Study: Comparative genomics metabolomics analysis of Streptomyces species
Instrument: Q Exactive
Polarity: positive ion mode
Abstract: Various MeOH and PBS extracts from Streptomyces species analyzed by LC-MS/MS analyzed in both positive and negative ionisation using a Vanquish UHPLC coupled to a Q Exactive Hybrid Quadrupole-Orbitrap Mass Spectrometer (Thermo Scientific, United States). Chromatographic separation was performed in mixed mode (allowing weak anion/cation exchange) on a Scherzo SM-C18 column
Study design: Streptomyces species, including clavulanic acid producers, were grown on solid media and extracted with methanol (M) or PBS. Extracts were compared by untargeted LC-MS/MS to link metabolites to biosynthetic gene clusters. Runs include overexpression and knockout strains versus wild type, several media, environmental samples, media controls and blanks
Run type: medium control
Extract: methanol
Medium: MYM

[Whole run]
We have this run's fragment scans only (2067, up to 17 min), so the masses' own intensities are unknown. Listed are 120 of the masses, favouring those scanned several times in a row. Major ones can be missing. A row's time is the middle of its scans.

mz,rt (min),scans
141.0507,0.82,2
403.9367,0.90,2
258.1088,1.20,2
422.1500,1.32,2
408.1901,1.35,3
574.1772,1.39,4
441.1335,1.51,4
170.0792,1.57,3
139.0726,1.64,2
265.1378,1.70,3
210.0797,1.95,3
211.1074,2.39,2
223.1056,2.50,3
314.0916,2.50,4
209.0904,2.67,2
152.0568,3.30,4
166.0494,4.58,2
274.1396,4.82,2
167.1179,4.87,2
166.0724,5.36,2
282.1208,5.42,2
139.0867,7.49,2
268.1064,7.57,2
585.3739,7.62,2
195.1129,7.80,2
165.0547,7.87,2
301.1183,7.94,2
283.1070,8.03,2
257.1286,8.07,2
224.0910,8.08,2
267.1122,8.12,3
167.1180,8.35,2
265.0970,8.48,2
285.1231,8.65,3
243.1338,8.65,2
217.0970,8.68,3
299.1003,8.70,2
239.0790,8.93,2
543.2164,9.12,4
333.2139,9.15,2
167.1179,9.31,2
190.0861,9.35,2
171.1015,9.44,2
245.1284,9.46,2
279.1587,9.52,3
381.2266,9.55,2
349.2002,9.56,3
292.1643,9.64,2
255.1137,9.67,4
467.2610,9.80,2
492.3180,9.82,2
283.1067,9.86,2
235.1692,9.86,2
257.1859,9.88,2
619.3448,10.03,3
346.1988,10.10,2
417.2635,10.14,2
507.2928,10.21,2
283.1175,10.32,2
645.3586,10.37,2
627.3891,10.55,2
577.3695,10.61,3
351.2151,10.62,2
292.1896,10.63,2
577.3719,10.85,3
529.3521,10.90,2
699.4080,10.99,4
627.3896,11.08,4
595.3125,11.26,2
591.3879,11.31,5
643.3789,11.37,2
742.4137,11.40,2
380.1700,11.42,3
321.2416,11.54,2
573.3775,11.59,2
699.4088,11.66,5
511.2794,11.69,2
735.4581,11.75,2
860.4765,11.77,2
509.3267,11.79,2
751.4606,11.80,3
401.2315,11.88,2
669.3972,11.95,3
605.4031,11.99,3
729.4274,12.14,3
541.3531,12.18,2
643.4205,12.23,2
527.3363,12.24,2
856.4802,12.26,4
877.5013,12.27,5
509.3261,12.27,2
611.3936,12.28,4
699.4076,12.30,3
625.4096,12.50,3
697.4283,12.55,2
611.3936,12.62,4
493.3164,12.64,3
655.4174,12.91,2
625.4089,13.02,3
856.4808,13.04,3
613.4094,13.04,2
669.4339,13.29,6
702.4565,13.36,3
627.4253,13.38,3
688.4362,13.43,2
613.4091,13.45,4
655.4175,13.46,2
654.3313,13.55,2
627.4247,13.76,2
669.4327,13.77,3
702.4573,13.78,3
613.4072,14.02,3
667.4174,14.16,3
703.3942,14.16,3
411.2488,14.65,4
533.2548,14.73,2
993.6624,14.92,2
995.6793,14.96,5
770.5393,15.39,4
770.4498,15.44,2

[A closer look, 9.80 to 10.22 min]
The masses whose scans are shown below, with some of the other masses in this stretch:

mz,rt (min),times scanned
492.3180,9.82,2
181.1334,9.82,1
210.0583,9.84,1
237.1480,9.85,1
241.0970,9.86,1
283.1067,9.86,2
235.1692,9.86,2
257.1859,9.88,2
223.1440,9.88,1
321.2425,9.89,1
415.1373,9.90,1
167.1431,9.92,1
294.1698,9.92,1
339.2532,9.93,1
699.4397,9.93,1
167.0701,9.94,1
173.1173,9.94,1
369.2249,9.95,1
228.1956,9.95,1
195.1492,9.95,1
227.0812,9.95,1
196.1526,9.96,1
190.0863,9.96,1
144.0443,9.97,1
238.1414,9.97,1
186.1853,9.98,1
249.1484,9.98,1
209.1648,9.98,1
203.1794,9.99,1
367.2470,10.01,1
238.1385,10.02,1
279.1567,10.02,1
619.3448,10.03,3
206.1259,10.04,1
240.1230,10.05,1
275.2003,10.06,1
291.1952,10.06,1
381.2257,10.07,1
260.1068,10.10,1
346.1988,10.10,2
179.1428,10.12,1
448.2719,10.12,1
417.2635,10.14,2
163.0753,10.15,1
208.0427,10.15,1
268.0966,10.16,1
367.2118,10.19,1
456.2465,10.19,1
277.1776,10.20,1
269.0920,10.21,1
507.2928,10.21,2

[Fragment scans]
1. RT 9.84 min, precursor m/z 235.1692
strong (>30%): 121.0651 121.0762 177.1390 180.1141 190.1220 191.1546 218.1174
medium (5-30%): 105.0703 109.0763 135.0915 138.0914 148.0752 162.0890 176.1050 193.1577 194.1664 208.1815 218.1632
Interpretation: Small ions: 121.0651 C8H9O+, 105.0703 C8H9+. No confident formula. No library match.

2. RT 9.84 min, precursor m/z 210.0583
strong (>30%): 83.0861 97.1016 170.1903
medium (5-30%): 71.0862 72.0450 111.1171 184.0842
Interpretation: Ion formula C10H12NO2S+; adduct and structure open. This scan alone may not settle the call. Much of the strong signal is not assigned to this ion.

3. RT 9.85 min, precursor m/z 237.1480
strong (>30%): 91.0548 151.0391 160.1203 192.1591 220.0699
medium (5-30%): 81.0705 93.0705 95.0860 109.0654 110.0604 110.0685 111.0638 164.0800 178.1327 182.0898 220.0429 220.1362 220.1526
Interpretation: Small ions: 109.0654 C7H9O+, 95.0860 C7H11+, 93.0705 C7H9+, 91.0548 C7H7+, 81.0705 C6H9+. No confident formula. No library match.

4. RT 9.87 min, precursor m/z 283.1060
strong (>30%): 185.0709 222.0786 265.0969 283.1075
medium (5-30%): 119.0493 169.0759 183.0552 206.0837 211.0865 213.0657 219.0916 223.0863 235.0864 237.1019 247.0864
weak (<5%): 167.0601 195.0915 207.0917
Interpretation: Precursor loses H2O to 265.0969, 2 H2O to 247.0864, CH2O2 to 237.1019, C2H4O2 to 223.0863. Ranked ion formulas (unconfirmed): C8H19N4O5S+ 0.28; C12H21NaO4P+ 0.16. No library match.

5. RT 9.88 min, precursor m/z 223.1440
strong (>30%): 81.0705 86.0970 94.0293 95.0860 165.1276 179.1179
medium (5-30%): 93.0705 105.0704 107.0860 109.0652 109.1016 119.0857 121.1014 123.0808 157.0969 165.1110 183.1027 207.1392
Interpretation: Ion formula C12H19N2O2+; adduct and structure open. This scan alone may not settle the call. (p = 0.90)

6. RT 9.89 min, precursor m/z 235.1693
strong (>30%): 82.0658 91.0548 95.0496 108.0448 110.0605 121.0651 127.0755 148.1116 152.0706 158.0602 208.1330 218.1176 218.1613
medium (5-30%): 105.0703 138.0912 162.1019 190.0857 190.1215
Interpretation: Small ions: 127.0755 C7H11O2+, 121.0651 C8H9O+, 105.0703 C8H9+, 95.0496 C6H7O+, 91.0548 C7H7+. No confident formula. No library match.

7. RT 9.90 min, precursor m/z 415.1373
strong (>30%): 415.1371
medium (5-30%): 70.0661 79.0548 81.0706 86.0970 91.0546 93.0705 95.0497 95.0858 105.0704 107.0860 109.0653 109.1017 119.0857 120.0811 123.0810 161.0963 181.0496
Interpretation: Likely formula C21H20N4O4 ([M+Na]+, ion C21H20N4NaO4+). Another ion of the same compound would help confirm this. (p = 0.73)

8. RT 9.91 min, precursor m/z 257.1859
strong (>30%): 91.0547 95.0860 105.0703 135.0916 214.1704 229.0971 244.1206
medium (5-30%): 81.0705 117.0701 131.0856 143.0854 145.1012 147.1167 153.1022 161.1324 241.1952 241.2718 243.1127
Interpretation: Likely formula C13H24N2O3 ([M+H]+, ion C13H25N2O3+). This scan alone may not settle the call. (p = 0.89)

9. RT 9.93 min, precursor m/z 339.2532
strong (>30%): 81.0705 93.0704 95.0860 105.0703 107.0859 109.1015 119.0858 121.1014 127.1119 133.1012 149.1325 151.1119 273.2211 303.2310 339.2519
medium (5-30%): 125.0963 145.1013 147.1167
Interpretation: Small ions: 133.1012 C10H13+, 121.1014 C9H13+, 107.0859 C8H11+, 95.0860 C7H11+, 81.0705 C6H9+. No confident formula. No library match.

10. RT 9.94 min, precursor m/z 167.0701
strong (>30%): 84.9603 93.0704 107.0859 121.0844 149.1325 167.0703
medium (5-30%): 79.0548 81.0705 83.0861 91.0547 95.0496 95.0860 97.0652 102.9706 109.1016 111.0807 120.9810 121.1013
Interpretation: Precursor loses C2H2O3 to 93.0704, C3H2O3 to 81.0705. Peaks explained: 95.0860 C7H11+, 95.0496 C6H7O+, 93.0704 C7H9+, 83.0861 C6H11+, 81.0705 C6H9+, 79.0548 C6H7+. Likely formula C9H10O3 ([M+H]+, ion C9H11O3+). (p = 0.97)

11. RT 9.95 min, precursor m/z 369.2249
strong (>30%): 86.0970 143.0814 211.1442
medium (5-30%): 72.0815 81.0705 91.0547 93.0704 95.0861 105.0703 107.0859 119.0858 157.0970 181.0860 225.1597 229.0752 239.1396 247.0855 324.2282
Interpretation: Small ions: 157.0970 C7H13N2O2+, 143.0814 C6H11N2O2+, 95.0861 C7H11+, 86.0970 C5H12N+, 81.0705 C6H9+. Ranked ion formulas (unconfirmed): C16H29N6O4+ 0.09. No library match.

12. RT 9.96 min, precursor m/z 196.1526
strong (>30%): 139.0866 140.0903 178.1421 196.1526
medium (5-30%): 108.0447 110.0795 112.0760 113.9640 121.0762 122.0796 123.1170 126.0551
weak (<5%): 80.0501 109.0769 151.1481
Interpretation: Precursor loses H2O to 178.1421, C4H8 to 140.0903. Ion formula C11H19N2O+; adduct and structure open. The selected precursor is its M+1 isotope peak.

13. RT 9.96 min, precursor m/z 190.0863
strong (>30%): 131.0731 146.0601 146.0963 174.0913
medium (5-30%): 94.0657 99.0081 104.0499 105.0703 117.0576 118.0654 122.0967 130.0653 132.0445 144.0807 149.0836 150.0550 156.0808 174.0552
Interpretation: Precursor loses CO2 to 146.0963, C2H4O2 to 130.0653. Assigned product ions: 146.0963 C10H12N+, 146.0601 C9H8NO+. Ion formula C11H12NO2+; adduct and structure open. (p = 0.99)

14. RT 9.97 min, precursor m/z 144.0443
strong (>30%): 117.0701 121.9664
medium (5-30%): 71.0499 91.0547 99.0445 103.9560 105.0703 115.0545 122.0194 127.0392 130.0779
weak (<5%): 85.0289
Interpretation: Small ions: 91.0547 C7H7+. No confident formula. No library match.

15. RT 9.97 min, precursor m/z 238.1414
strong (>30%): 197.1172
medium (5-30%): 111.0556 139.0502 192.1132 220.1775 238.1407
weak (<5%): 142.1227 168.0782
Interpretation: Ranked ion formulas (unconfirmed): C11H21NNaO3+ 0.08. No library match.

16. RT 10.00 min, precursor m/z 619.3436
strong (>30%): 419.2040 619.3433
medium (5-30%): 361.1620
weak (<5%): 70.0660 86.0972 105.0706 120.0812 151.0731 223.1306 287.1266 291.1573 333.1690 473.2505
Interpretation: Assigned product ions: 419.2040 C21H32NaO7+, 361.1620 C18H26NaO6+, 287.1266 C15H20NaO4+, 151.0731 C7H12NaO2+. Likely formula C32H52O10 ([M+Na]+, ion C32H52NaO10+). (p = 0.88)

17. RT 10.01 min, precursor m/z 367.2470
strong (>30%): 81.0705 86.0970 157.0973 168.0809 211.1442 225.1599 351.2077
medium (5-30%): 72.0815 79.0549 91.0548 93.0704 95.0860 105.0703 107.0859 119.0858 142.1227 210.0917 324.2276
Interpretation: Small ions: 157.0973 C7H13N2O2+, 105.0703 C8H9+, 95.0860 C7H11+, 86.0970 C5H12N+, 81.0705 C6H9+. No confident formula. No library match.

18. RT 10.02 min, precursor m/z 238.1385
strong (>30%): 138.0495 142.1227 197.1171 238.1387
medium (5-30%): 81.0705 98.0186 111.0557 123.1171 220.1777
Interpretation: Small ions: 123.1171 C9H15+, 81.0705 C6H9+. No confident formula. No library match.

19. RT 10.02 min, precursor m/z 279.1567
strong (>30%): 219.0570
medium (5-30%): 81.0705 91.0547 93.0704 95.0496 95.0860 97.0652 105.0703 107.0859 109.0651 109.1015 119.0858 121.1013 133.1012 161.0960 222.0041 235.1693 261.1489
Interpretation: Assigned product ions: 109.1015 C8H13+, 95.0860 C7H11+, 95.0496 C6H7O+, 81.0705 C6H9+. Likely formula C14H24O4 ([M+Na]+, ion C14H24NaO4+).

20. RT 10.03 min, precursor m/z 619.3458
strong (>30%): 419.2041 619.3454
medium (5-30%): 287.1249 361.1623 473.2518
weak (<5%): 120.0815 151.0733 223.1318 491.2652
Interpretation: Assigned ions: 473.2518 C25H38NaO7+, 419.2041 C21H32NaO7+, 361.1623 C18H26NaO6+, 287.1249 C15H20NaO4+. Likely formula C32H52O10 ([M+Na]+, ion C32H52NaO10+). (p = 0.89)

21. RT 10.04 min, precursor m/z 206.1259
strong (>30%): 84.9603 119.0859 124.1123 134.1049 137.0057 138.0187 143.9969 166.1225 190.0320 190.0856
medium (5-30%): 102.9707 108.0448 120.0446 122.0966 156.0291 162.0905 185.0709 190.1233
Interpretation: Small ions: 124.1123 C8H14N+, 122.0966 C8H12N+. No confident formula. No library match.

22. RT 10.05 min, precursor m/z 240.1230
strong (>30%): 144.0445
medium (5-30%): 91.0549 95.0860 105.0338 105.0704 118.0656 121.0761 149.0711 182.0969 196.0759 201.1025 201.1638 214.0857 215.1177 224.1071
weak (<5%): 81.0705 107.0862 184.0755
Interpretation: Best ion formula, uncertain: C12H18NO4+. Another ion of the same compound would help confirm this. (p = 0.68)

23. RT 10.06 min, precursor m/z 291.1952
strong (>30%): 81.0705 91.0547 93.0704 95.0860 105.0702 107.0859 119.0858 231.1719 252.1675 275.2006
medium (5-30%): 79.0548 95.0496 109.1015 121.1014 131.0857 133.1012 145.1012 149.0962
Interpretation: Assigned product ions: 95.0860 C7H11+, 81.0705 C6H9+. Ion formula C18H27O3+; adduct and structure open. (p = 0.99)

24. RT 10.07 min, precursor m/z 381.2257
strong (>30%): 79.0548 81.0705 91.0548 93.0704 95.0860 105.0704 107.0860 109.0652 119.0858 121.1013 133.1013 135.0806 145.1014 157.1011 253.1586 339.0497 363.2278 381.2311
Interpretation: Small ions: 135.0806 C9H11O+, 109.0652 C7H9O+, 107.0860 C8H11+, 105.0704 C8H9+, 81.0705 C6H9+. No confident formula. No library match.

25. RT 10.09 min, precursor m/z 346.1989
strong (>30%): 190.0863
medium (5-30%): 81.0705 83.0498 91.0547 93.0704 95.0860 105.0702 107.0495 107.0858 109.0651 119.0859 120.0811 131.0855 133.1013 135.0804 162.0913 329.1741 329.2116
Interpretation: Small ions: 105.0702 C8H9+, 95.0860 C7H11+, 93.0704 C7H9+, 83.0498 C5H7O+, 81.0705 C6H9+. Ranked ion formulas (unconfirmed): C18H29NNaO4+ 0.17. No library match.

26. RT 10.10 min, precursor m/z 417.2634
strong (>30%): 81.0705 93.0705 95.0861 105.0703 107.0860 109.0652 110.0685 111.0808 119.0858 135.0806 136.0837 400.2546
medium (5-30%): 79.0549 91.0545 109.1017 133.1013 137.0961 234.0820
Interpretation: Small ions: 135.0806 C9H11O+, 109.0652 C7H9O+, 105.0703 C8H9+, 95.0861 C7H11+, 81.0705 C6H9+. No confident formula. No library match.

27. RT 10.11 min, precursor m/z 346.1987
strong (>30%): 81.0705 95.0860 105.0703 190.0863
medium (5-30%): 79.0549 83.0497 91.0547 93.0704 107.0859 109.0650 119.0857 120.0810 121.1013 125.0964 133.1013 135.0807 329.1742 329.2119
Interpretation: Small ions: 107.0859 C8H11+, 105.0703 C8H9+, 95.0860 C7H11+, 93.0704 C7H9+, 81.0705 C6H9+. Ranked ion formulas (unconfirmed): C18H29NNaO4+ 0.12. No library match.

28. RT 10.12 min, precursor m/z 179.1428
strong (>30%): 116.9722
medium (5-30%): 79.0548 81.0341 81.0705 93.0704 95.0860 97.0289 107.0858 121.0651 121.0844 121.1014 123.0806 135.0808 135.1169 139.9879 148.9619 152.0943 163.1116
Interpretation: Precursor loses C4H8 to 123.0806. Peaks explained: 135.1169 C10H15+, 123.0806 C8H11O+, 121.1014 C9H13+, 107.0858 C8H11+, 93.0704 C7H9+, 79.0548 C6H7+. Ion formula C12H19O+; adduct and structure open. (p = 1.00)

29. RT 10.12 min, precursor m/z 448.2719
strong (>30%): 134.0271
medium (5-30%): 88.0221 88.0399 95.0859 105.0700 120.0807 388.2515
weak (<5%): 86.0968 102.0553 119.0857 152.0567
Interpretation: Small ions: 120.0807 C8H10N+, 105.0700 C8H9+, 95.0859 C7H11+, 88.0399 C3H6NO2+. Ranked ion formulas (unconfirmed): C22H42NO6S+ 0.46. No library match.

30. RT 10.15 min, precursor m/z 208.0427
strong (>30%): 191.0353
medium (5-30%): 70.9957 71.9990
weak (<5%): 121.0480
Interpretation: Best ion formula, uncertain: C10H10NO2S+. Much of the strong signal is not assigned to this ion.

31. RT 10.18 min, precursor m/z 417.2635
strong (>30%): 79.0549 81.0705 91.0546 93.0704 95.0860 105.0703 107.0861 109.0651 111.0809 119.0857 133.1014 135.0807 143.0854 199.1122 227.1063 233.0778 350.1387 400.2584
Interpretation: Small ions: 143.0854 C11H11+, 135.0807 C9H11O+, 109.0651 C7H9O+, 105.0703 C8H9+, 81.0705 C6H9+. No confident formula. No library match.

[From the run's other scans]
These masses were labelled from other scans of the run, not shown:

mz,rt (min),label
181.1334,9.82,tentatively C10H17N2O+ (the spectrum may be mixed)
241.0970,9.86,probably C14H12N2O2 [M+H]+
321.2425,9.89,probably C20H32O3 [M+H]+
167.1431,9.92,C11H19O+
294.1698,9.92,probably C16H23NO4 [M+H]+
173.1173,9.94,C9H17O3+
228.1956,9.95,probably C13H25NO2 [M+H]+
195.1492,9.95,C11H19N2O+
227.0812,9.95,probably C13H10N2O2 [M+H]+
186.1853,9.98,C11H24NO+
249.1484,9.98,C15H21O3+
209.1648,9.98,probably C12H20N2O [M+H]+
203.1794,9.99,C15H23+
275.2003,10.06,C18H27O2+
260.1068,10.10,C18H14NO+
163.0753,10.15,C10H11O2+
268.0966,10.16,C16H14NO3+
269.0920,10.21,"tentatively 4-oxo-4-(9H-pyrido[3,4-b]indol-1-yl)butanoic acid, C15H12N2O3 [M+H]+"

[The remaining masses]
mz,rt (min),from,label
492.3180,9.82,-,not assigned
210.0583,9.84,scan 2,probably C10H12NO2S+ (the spectrum may be mixed)
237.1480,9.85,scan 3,not assigned
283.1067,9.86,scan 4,not assigned
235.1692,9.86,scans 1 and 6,not assigned
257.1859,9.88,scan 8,probably C13H24N2O3 [M+H]+
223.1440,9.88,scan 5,probably C12H19N2O2+
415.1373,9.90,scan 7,probably C21H20N4O4 [M+Na]+
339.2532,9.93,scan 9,not assigned
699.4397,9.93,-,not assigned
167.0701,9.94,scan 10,probably C9H10O3 [M+H]+
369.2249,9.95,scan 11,not assigned
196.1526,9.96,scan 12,perhaps an isotope peak of C11H19N2O+
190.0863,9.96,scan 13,C11H12NO2+
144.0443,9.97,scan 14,not assigned
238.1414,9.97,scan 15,not assigned
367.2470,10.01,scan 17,not assigned
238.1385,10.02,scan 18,not assigned
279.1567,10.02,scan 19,probably C14H24O4 [M+Na]+
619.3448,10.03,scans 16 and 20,probably C32H52O10 [M+Na]+
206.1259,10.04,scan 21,not assigned
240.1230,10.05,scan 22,tentatively C12H18NO4+
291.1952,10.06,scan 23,C18H27O3+
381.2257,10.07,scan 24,not assigned
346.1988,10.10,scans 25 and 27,not assigned
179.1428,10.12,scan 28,C12H19O+
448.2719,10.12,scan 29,not assigned
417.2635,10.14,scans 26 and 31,not assigned
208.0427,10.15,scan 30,tentatively C10H10NO2S+ (the spectrum may be mixed)
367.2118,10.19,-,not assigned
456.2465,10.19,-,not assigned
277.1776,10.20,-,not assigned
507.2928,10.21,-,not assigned